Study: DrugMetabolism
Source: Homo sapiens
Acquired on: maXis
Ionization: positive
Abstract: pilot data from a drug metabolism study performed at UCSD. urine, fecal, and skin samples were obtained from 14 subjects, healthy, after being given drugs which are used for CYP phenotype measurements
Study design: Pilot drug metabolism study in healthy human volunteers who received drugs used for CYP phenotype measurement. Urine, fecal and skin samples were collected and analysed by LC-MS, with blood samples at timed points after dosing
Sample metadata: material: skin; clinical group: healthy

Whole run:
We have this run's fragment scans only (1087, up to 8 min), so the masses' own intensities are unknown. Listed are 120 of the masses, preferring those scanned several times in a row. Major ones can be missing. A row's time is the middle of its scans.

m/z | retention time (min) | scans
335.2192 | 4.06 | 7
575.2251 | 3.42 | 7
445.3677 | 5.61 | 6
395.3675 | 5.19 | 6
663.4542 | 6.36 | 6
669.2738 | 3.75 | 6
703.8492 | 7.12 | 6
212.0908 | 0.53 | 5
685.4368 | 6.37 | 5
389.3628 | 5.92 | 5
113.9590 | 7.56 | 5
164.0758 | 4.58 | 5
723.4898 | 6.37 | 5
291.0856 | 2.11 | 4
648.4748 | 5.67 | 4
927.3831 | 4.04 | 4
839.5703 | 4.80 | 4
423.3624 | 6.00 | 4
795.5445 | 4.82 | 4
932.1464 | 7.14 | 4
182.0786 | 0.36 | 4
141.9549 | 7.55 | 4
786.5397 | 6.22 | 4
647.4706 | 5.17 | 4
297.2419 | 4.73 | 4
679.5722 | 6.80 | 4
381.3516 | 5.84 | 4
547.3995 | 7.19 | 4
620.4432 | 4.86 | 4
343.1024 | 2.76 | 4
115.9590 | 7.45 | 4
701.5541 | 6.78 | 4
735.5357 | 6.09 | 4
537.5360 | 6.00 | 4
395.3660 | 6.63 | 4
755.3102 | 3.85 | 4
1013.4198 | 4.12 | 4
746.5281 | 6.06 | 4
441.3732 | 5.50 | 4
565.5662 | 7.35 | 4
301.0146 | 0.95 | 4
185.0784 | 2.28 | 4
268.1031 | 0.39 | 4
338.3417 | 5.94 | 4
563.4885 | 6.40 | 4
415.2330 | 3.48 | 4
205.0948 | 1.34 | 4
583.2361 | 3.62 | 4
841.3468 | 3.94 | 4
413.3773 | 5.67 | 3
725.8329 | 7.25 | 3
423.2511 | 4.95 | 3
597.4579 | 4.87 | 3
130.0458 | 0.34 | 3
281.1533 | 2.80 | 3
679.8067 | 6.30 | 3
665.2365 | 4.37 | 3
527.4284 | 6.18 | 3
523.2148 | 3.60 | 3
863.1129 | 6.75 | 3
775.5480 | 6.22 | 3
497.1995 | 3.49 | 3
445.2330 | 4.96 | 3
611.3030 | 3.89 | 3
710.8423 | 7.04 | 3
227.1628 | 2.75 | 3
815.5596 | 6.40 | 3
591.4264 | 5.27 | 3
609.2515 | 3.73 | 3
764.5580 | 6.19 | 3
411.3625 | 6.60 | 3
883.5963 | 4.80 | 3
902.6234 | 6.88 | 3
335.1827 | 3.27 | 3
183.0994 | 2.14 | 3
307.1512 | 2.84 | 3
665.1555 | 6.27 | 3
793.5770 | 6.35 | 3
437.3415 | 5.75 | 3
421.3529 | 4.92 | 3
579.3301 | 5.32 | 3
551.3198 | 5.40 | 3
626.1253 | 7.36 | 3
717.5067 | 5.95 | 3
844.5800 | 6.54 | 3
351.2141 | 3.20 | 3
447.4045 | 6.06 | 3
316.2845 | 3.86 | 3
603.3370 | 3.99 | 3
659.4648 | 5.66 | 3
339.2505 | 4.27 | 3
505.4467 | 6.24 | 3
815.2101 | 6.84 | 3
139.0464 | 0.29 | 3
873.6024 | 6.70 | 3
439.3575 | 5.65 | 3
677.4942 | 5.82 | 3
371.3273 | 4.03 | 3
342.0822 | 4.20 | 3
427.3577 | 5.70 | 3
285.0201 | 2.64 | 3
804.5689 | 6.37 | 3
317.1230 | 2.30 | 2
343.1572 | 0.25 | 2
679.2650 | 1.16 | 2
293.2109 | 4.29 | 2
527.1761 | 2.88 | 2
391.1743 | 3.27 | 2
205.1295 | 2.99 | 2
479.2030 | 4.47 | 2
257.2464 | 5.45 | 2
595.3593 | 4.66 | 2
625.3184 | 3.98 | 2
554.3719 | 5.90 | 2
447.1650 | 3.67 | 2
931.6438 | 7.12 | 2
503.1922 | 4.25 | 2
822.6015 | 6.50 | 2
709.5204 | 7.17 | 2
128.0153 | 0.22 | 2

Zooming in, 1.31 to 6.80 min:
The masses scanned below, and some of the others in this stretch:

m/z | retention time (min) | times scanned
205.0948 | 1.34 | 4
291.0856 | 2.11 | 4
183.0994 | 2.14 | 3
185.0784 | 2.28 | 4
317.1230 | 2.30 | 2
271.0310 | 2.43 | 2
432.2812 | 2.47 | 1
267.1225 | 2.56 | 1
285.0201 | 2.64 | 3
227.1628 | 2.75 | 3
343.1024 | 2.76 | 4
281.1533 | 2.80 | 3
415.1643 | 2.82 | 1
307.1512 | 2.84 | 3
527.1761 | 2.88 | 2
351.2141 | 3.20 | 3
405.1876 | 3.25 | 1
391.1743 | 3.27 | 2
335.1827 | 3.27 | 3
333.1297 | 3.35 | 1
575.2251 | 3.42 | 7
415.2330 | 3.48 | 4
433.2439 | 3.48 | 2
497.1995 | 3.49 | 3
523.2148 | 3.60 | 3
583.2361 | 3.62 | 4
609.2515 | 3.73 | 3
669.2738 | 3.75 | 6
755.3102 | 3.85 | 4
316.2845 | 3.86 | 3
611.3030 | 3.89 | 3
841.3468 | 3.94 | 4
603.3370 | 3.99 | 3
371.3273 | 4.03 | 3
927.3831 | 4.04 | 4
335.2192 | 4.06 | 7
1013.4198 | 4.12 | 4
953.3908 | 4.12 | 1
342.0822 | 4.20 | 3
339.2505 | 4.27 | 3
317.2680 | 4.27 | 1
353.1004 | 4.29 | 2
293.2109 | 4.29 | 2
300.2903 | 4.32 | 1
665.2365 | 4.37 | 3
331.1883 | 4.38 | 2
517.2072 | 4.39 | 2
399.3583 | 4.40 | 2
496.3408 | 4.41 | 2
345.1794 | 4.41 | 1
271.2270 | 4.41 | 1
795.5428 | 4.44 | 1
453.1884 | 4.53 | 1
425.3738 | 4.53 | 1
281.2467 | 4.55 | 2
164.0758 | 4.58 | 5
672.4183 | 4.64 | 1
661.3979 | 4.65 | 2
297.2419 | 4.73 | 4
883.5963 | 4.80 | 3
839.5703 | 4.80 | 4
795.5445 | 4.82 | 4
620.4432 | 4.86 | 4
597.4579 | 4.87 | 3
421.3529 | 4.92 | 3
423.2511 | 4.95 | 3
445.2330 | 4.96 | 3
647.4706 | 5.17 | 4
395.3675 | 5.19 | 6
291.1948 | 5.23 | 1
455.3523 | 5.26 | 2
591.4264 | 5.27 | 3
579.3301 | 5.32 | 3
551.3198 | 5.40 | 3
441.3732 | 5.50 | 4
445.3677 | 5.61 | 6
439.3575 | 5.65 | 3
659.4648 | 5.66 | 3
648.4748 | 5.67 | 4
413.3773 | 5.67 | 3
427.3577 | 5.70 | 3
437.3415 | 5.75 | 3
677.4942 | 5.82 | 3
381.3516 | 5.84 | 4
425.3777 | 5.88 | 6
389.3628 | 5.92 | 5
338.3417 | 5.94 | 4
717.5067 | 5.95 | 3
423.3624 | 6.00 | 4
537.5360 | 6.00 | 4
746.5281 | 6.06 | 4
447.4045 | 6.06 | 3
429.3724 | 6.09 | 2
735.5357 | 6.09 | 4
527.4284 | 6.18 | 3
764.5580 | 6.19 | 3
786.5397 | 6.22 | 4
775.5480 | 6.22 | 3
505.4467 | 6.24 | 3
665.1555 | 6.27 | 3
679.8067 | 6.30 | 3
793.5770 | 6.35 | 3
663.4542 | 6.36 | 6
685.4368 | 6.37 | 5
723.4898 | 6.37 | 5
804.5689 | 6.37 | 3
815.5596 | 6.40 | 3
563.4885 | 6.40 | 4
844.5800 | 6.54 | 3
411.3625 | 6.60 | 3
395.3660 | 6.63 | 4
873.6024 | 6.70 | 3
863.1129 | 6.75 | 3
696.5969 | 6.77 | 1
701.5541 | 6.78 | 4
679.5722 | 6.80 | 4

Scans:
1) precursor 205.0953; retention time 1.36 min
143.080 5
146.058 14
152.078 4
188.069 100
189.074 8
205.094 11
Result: Best structure, with high confidence: Tryptophan, NC(Cc1c[nH]c2ccccc12)C(=O)O (C11H12N2O2, [M+H]+). Likely class: Indoles and derivatives.
Chance of each structure for C11H12N2O2 [M+H]+:
  Tryptophan, NC(Cc1c[nH]c2ccccc12)C(=O)O, p=95%
  not listed, p=5%
Peak formulas, by exact mass:
  188.069 C11H10NO2+

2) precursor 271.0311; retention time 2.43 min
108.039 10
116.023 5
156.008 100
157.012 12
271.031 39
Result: [M+H]+, C9H10N4O2S2, Cc1nnc(NS(=O)(=O)c2ccc(N)cc2)s1, sulfamethizole [level 2]. Compound class: Benzenoids / Benzene and substituted derivatives.

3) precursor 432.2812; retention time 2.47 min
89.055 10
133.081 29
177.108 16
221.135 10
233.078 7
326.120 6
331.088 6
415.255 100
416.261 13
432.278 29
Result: Ion formula C18H42NO10+; adduct and structure open. This ion alone may not settle the call.
Peak formulas, by exact mass:
  221.135 C10H21O5+
  415.255 C18H39O10+
  432.278 C18H42NO10+ precursor

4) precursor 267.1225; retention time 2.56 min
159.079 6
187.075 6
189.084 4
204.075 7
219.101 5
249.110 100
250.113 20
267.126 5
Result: C14H19O5+; most likely C14H18O5 as [M+H]+. No structure assigned.
Peak formulas, by exact mass:
  159.079 C11H11O+
  187.075 C12H11O2+
  219.101 C13H15O3+
  249.110 C14H17O4+

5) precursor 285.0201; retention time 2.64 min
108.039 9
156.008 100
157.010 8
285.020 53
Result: Best structure, with high confidence: Sulfachloropyridazine, Nc1ccc(S(=O)(=O)Nc2ccc(Cl)nn2)cc1 (C10H9ClN4O2S, [M+H]+).
Chance of each structure for C10H9ClN4O2S [M+H]+:
  Sulfachloropyridazine, Nc1ccc(S(=O)(=O)Nc2ccc(Cl)nn2)cc1, p=91%
  Sulfaclozine, Nc1ccc(S(=O)(=O)Nc2cncc(Cl)n2)cc1, p=4%
  not listed, p=5%

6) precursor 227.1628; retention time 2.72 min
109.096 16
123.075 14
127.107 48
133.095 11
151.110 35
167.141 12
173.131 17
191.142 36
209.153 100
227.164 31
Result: C13H23O3+; most likely C13H22O3 as [M+H]+. No structure assigned.
Peak formulas, by exact mass:
  151.110 C10H15O+
  167.141 C11H19O+
  173.131 C13H17+
  191.142 C13H19O+
  209.153 C13H21O2+
  227.164 C13H23O3+ precursor

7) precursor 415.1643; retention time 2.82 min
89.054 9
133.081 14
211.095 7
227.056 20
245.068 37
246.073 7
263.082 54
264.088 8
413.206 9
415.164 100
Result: The ion is best explained as C18H20FN8O3+.

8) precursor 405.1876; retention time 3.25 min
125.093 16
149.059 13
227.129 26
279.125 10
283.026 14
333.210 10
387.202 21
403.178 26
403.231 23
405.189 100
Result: No confident formula. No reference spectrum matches.

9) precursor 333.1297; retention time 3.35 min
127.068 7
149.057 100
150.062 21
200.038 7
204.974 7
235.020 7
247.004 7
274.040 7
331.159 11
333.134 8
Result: Ranked ion formulas (unconfirmed): C13H21N2O8+, score 0.31. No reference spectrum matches.

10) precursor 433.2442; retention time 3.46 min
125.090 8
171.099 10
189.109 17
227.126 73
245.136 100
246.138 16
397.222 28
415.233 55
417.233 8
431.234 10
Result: Best ion formula, uncertain: C21H37O9+.
Peak formulas, by exact mass:
  171.099 C9H15O3+
  227.126 C12H19O4+
  245.136 C12H21O5+
  397.222 C21H33O7+
  415.233 C21H35O8+

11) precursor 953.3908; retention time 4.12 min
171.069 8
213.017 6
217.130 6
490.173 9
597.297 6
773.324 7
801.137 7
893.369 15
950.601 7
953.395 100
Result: Best ion formula, uncertain: C44H66NaO21+. This scan alone may not settle the call.
Peak formulas, by exact mass:
  893.369 C42H62NaO19+
  953.395 C44H66NaO21+ precursor

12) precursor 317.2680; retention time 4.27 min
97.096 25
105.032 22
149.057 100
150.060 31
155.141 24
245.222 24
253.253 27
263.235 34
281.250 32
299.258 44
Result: Ion formula C18H37O4+; adduct and structure open. This ion alone may not settle the call. Some main peaks are unassigned, so the spectrum may be mixed.

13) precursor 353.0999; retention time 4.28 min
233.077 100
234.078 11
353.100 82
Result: C18H18NaO6+; most likely C18H18O6 as [M+Na]+. No structure assigned. This scan alone may not settle the call.
Chance of each structure for C18H18O6 [M+Na]+:
  4-(2-hydroxybenzoyl)oxybutyl 2-hydroxybenzoate, O=C(OCCCCOC(=O)c1ccccc1O)c1ccccc1O (in silico), p=14%
  3-(2-hydroxybenzoyl)oxybutyl 2-hydroxybenzoate, CC(CCOC(=O)c1ccccc1O)OC(=O)c1ccccc1O, p=5%
  not listed, p=81%
Peak formulas, by exact mass:
  233.077 C11H14NaO4+
  353.100 C18H18NaO6+ precursor

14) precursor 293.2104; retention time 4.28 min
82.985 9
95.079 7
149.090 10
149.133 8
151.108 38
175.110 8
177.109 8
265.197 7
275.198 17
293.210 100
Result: Ion formula C18H29O3+; adduct and structure open. This scan alone may not settle the call.

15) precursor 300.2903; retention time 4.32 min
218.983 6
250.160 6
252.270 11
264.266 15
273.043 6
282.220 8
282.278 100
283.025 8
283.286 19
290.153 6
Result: C18H38NO2+; most likely C18H37NO2 as [M+H]+. No structure assigned.
Peak formulas, by exact mass:
  252.270 C17H34N+
  264.266 C18H34N+
  282.278 C18H36NO+

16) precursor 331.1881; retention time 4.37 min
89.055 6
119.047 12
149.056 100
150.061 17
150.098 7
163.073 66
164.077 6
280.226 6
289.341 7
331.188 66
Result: Best ion formula, uncertain: C20H27O4+. This scan alone may not settle the call. Some main peaks are unassigned, so the spectrum may be mixed.

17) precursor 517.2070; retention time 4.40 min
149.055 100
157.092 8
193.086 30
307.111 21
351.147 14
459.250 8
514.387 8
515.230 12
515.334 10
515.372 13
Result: Best ion formula, uncertain: C27H33O10+. This scan alone may not settle the call. Some main peaks are unassigned, so the spectrum may be mixed.

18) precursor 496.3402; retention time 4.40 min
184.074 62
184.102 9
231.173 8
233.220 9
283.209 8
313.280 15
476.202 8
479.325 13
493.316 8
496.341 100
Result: Best ion formula, uncertain: C24H51NO7P+.

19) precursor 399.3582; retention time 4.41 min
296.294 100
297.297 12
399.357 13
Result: Likely pendecamaine, CCCCCCCCCCCCCCCC(=O)NCCC[N+](C)(C)CC(=O)[O-] or a close isomer (C23H46N2O3, [M+H]+). Likely class: Carboxylic acids and derivatives.
Peak formulas, by exact mass:
  296.294 C19H38NO+
  399.357 C23H47N2O3+ precursor

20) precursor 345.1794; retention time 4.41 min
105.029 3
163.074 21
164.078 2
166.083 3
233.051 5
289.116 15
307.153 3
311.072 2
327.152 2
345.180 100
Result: C19H25N2O4+; most likely C19H24N2O4 as [M+H]+. No structure assigned. This scan alone may not settle the call.
Peak formulas, by exact mass:
  105.029 C2H5N2O3+
  163.074 C10H11O2+
  289.116 C15H17N2O4+
  345.180 C19H25N2O4+ precursor

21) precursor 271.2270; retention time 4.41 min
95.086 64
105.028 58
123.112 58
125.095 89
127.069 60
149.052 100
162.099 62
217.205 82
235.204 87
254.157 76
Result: Best ion formula, uncertain: C16H31O3+. This scan alone may not settle the call.

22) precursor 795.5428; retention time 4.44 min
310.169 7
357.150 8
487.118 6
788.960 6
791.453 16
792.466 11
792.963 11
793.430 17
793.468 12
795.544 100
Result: Ion formula C39H80NaO14+; adduct and structure open. This ion alone may not settle the call.

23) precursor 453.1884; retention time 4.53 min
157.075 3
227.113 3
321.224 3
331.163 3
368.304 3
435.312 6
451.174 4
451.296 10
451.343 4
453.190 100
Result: Best ion formula, uncertain: C24H30NaO7+.

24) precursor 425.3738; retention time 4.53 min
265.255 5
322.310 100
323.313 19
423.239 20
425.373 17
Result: Tentatively CCCCCCCCC=CCCCCCCCC(=O)NCCC[N+](C)(C)CC(=O)[O-] or a related isomer (C25H48N2O3, [M+H]+).
Peak formulas, by exact mass:
  322.310 C21H40NO+
  425.373 C25H49N2O3+ precursor

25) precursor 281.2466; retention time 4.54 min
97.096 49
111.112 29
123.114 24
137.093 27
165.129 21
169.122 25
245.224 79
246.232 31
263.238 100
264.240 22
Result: Ion formula C18H33O2+; adduct and structure open. This scan alone may not settle the call. Some main peaks are unassigned, so the spectrum may be mixed.

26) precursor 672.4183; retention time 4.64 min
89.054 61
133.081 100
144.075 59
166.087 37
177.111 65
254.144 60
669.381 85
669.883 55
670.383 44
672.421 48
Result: No confident formula. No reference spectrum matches.

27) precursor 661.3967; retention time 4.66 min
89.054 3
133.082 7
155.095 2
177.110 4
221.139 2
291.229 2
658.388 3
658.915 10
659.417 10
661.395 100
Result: Best ion formula, uncertain: C30H61O15+.

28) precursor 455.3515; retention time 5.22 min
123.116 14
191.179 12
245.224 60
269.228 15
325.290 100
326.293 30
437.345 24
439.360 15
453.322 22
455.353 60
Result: Ion formula C30H47O3+; adduct and structure open.
Peak formulas, by exact mass:
  123.116 C9H15+
  191.179 C14H23+
  245.224 C18H29+
  269.228 C20H29+
  325.290 C24H37+
  455.353 C30H47O3+ precursor

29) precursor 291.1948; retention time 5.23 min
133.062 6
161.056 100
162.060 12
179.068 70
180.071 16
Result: Ion formula C18H27O3+; adduct and structure open. This scan alone may not settle the call. Some main peaks are unassigned, so the spectrum may be mixed.

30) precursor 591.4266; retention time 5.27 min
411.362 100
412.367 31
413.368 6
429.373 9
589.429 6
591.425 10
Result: C35H59O7+; most likely C35H58O7 as [M+H]+. No structure assigned.
Chance of each structure for C35H58O7 [M+H]+:
  CCC(CCC(C)C1CCC2C3C(=O)C=C4CC(OC5OC(CO)C(O)C(O)C5O)CCC4(C)C3CCC12C)C(C)C, p=47%
  not listed, p=53%
Peak formulas, by exact mass:
  411.362 C29H47O+
  429.373 C29H49O2+
  591.425 C35H59O7+ precursor

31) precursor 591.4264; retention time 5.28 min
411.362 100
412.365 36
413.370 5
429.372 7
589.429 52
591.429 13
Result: C35H59O7+; most likely C35H58O7 as [M+H]+. No structure assigned.
Chance of each structure for C35H58O7 [M+H]+:
  CCC(CCC(C)C1CCC2C3C(=O)C=C4CC(OC5OC(CO)C(O)C(O)C5O)CCC4(C)C3CCC12C)C(C)C, p=47%
  not listed, p=53%
Peak formulas, by exact mass:
  411.362 C29H47O+
  429.372 C29H49O2+
  591.429 C35H59O7+ precursor

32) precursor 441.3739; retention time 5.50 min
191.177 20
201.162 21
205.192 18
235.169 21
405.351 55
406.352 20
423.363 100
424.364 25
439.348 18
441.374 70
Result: Ion formula C30H49O2+; adduct and structure open.
Peak formulas, by exact mass:
  191.177 C14H23+
  201.162 C15H21+
  205.192 C15H25+
  235.169 C15H23O2+
  405.351 C30H45+
  423.363 C30H47O+
  441.374 C30H49O2+ precursor

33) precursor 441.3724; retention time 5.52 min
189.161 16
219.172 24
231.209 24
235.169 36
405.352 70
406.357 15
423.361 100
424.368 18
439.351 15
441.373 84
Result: C30H49O2+; most likely C30H48O2 as [M+H]+. No structure assigned.
Peak formulas, by exact mass:
  219.172 C15H23O+
  231.209 C17H27+
  235.169 C15H23O2+
  405.352 C30H45+
  423.361 C30H47O+
  441.373 C30H49O2+ precursor

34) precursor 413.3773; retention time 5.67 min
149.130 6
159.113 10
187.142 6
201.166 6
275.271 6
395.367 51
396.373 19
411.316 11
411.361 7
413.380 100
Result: Ion formula C29H49O+; adduct and structure open.
Chance of each structure for C29H48O [M+H]+:
  4,4-dimethyl-8,14-cholestadien-3beta-ol, CC(C)CCCC(C)C1CC=C2C3=C(CCC21C)C1(C)CCC(O)C(C)(C)C1CC3, p=15%
  CC(C)CCCC(C)C1CCC2C3=CC=C4CCC(O)CCC4(C)C(CCC21C)C3, p=6%
  CCC(O)C(C)=CCCC(C)C1CCC2C3=CCC4CCCCC4(C)C3CCC21C, p=4%
  not listed, p=75%
Peak formulas, by exact mass:
  275.271 C20H35+
  395.367 C29H47+
  413.380 C29H49O+ precursor

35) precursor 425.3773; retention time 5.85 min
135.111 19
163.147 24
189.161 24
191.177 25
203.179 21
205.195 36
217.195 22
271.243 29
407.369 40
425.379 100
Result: Ion formula C30H49O+; adduct and structure open. Likely class: Prenol lipids.
Chance of each structure:
  Protopanaxadiol, CC(C)=CCCC(C)(O)C1CCC2(C)C1C(O)CC1C3(C)CCC(O)C(C)(C)C3CCC12C as [M+H-2H2O]+, p=26%
  Faradiol, CC1=CCC2(C)C(O)CC3(C)C(CCC4C5(C)CCC(O)C(C)(C)C5CCC43C)C2C1C as [M+H-H2O]+, p=5%
  Uvaol, CC1CCC2(CO)CCC3(C)C(=CCC4C5(C)CCC(O)C(C)(C)C5CCC43C)C2C1C as [M+H-H2O]+, p=4%
  not listed, p=65%
Peak formulas, by exact mass:
  163.147 C12H19+
  189.161 C14H21+
  191.177 C14H23+
  203.179 C15H23+
  205.195 C15H25+
  217.195 C16H25+
  271.243 C20H31+
  407.369 C30H47+
  425.379 C30H49O+ precursor

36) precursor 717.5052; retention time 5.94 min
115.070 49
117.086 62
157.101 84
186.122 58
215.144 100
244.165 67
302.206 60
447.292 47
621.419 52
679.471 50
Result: Fragments with one fitting formula: 157.101 C12H13+. No confident formula. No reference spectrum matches.

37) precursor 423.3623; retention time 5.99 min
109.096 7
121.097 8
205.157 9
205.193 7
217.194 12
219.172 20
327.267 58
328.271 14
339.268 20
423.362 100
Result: Best ion formula, uncertain: C30H47O+.
Peak formulas, by exact mass:
  205.157 C14H21O+
  205.193 C15H25+
  217.194 C16H25+
  219.172 C15H23O+
  327.267 C23H35O+
  339.268 C24H35O+
  423.362 C30H47O+ precursor

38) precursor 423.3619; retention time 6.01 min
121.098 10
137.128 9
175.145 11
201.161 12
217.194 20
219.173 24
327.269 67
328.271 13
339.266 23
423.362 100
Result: Ion formula C30H47O+; adduct and structure open.
Peak formulas, by exact mass:
  201.161 C15H21+
  217.194 C16H25+
  219.173 C15H23O+
  327.269 C23H35O+
  339.266 C24H35O+
  423.362 C30H47O+ precursor

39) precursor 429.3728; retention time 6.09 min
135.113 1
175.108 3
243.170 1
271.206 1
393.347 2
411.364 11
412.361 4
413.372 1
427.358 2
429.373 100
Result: Ion formula C29H49O2+; adduct and structure open.
Peak formulas, by exact mass:
  271.206 C19H27O+
  393.347 C29H45+
  411.364 C29H47O+
  429.373 C29H49O2+ precursor

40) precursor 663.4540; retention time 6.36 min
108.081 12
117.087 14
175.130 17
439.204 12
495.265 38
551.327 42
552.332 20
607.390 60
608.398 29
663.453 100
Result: [M+H]+ of C42H63O4P. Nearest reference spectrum Tris(2,4-di-tert-butylphenyl)phosphate, CC(C)(C)c1ccc(OP(=O)(Oc2ccc(C(C)(C)C)cc2C(C)(C)C)Oc2ccc(C(C)(C)C)cc2C(C)(C)C)c(C(C)(C)C)c1; the fit is partial, so an isomer is as likely.
Peak formulas, by exact mass:
  439.204 C26H32O4P+
  495.265 C30H40O4P+
  551.327 C34H48O4P+
  607.390 C38H56O4P+
  663.453 C42H64O4P+ precursor

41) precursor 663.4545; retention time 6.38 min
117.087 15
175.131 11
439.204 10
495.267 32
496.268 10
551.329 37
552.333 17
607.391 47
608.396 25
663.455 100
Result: Tentative: Tris(2,4-di-tert-butylphenyl)phosphate (C42H63O4P, [M+H]+), CC(C)(C)c1cc(C(C)(C)C)ccc1OP(=O)(Oc1ccc(C(C)(C)C)cc1C(C)(C)C)Oc1ccc(C(C)(C)C)cc1C(C)(C)C, or a close isomer.
Peak formulas, by exact mass:
  439.204 C26H32O4P+
  495.267 C30H40O4P+
  551.329 C34H48O4P+
  607.391 C38H56O4P+
  663.455 C42H64O4P+ precursor

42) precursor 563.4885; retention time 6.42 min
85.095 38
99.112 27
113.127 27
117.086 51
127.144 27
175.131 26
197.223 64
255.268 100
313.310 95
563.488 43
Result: C32H67O7+; most likely C32H66O7 as [M+H]+. No structure assigned. Likely class: Organooxygen compounds.
Chance of each structure for C32H66O7 [M+H]+:
  CCCCCCCCCCCCCCOCC(C)OCC(C)OCC(C)OCC(C)OCC(C)OCC(C)O (in silico), p=19%
  not listed, p=81%
Peak formulas, by exact mass:
  175.131 C9H19O3+
  197.223 C14H29+
  255.268 C17H35O+
  313.310 C20H41O2+
  563.488 C32H67O7+ precursor

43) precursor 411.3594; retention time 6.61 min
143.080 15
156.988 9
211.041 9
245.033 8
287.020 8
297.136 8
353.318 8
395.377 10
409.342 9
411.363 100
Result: Best ion formula, uncertain: C29H47O+. This scan alone may not settle the call.

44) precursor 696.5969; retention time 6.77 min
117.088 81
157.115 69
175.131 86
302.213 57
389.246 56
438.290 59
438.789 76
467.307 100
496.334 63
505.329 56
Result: Best ion formula, uncertain: C38H82NO9+. This ion alone may not settle the call. Some main peaks are unassigned, so the spectrum may be mixed.

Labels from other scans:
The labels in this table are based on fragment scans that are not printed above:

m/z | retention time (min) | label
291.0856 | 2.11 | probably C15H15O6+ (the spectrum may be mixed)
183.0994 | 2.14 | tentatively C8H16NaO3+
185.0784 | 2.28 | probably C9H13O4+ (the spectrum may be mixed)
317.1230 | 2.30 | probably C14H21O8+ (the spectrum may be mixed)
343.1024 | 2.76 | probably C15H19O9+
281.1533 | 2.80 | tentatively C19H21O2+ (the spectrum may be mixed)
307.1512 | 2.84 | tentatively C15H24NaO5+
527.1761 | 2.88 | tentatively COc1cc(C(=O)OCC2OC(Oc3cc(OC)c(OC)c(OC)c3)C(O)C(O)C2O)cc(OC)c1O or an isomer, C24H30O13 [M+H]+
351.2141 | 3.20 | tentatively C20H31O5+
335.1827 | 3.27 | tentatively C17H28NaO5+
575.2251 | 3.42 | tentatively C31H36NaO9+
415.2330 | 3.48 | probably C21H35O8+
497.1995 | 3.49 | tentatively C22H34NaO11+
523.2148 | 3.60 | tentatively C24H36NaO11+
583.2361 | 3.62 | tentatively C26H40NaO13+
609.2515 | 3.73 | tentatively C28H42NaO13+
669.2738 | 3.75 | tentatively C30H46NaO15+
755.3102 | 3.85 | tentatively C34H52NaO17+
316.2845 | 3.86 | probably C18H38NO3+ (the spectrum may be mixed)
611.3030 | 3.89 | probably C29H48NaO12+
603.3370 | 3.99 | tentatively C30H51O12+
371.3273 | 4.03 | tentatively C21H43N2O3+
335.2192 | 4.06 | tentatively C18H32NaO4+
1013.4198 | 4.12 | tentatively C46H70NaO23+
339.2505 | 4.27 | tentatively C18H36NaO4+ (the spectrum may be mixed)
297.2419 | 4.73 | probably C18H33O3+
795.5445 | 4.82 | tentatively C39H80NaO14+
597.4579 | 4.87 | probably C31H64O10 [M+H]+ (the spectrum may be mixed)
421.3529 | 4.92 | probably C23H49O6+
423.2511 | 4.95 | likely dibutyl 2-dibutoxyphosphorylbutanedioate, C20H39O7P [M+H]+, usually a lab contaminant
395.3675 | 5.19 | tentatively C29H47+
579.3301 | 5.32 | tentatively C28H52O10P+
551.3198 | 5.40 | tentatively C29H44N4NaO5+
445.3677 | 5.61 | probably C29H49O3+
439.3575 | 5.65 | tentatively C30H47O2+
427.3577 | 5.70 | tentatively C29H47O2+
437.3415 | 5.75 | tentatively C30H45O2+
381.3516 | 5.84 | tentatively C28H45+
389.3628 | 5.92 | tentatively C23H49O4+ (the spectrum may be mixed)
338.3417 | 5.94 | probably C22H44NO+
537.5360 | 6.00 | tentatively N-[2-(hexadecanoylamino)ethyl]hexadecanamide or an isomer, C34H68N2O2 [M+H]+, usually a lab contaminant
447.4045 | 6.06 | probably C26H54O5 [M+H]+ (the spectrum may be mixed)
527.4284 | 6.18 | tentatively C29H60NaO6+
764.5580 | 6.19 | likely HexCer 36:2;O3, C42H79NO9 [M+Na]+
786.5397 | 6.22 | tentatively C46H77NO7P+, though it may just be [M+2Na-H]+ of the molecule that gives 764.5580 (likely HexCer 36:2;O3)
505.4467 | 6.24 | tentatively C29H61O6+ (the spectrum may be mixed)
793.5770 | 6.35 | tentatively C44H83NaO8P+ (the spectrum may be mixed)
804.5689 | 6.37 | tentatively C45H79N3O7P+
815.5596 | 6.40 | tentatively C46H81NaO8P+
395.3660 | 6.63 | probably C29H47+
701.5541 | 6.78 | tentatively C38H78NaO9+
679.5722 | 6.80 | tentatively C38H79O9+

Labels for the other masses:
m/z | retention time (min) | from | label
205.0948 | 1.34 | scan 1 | Tryptophan, C11H12N2O2 [M+H]+
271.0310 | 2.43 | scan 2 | putatively sulfamethizole, C9H10N4O2S2 [M+H]+, often an added standard
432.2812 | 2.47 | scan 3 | probably C18H42NO10+, in a PEG-type series, so probably a contaminant
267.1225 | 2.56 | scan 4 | probably C14H18O5 [M+H]+
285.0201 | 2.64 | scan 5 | Sulfachloropyridazine, C10H9ClN4O2S [M+H]+, often an added standard
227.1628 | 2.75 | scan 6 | probably C13H22O3 [M+H]+
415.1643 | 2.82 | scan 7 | C18H20FN8O3+
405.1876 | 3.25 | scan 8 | unknown
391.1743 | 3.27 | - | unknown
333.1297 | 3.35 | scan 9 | unknown
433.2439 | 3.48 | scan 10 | tentatively C21H37O9+
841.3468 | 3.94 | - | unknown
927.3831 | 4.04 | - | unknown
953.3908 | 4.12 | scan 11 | tentatively C44H66NaO21+
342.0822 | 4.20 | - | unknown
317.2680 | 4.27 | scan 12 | probably C18H37O4+ (the spectrum may be mixed)
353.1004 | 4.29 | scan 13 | probably C18H18O6 [M+Na]+
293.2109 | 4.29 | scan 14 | probably C18H29O3+
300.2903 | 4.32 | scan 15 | probably C18H37NO2 [M+H]+
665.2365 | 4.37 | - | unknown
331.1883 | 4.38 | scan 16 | tentatively C20H27O4+ (the spectrum may be mixed)
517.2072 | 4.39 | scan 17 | tentatively C27H33O10+ (the spectrum may be mixed)
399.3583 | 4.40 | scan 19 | likely pendecamaine or an isomer, C23H46N2O3 [M+H]+, usually a lab contaminant
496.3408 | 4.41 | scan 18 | tentatively C24H51NO7P+
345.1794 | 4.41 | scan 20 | probably C19H24N2O4 [M+H]+
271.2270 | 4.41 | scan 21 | tentatively C16H31O3+
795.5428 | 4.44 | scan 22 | probably C39H80NaO14+
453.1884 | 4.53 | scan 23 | tentatively C24H30NaO7+
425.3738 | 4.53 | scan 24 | tentatively CCCCCCCCC=CCCCCCCCC(=O)NCCC[N+](C)(C)CC(=O)[O-] or an isomer, C25H48N2O3 [M+H]+, usually a lab contaminant
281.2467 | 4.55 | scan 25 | probably C18H33O2+ (the spectrum may be mixed)
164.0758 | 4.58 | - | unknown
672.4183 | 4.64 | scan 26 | unknown
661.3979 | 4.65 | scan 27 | tentatively C30H61O15+, in a PEG-type series, so probably a contaminant
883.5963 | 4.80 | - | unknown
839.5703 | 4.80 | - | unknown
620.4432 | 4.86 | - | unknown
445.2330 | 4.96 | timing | probably [M+Na]+ of the molecule that gives 423.2511 (likely dibutyl 2-dibutoxyphosphorylbutanedioate), usually a lab contaminant
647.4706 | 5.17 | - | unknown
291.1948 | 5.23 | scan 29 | probably C18H27O3+ (the spectrum may be mixed)
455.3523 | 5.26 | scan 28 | C30H47O3+
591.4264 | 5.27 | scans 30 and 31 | probably C35H58O7 [M+H]+
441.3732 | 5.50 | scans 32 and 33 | probably C30H48O2 [M+H]+
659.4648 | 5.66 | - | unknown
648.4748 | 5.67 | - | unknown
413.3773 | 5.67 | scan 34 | C29H49O+
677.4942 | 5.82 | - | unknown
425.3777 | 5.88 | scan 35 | C30H49O+
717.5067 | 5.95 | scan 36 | unknown
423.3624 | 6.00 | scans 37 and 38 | tentatively C30H47O+
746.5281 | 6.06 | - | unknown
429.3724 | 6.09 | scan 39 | C29H49O2+
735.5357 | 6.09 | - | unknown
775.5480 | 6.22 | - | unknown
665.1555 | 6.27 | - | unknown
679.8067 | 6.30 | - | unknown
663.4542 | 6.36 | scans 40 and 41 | tentatively Tris(2,4-di-tert-butylphenyl)phosphate or an isomer, C42H63O4P [M+H]+, usually a lab contaminant
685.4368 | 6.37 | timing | probably [M+Na]+ of the molecule that gives 663.4542 (tentatively Tris(2,4-di-tert-butylphenyl)phosphate or an isomer), usually a lab contaminant
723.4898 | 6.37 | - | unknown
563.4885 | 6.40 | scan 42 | probably C32H66O7 [M+H]+
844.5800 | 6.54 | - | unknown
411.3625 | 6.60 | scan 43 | tentatively C29H47O+
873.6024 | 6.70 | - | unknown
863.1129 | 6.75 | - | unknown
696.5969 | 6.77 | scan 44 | tentatively C38H82NO9+ (the spectrum may be mixed)

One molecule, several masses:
- At 4.95 min, 2 masses probably come from one molecule, likely dibutyl 2-dibutoxyphosphorylbutanedioate (C20H39O7P), usually a lab contaminant: 423.2511 [M+H]+ and 445.2330 [M+Na]+.
- At 6.36 min, 2 masses probably come from one molecule, tentatively Tris(2,4-di-tert-butylphenyl)phosphate or an isomer (C42H63O4P), usually a lab contaminant: 663.4542 [M+H]+ and 685.4368 [M+Na]+.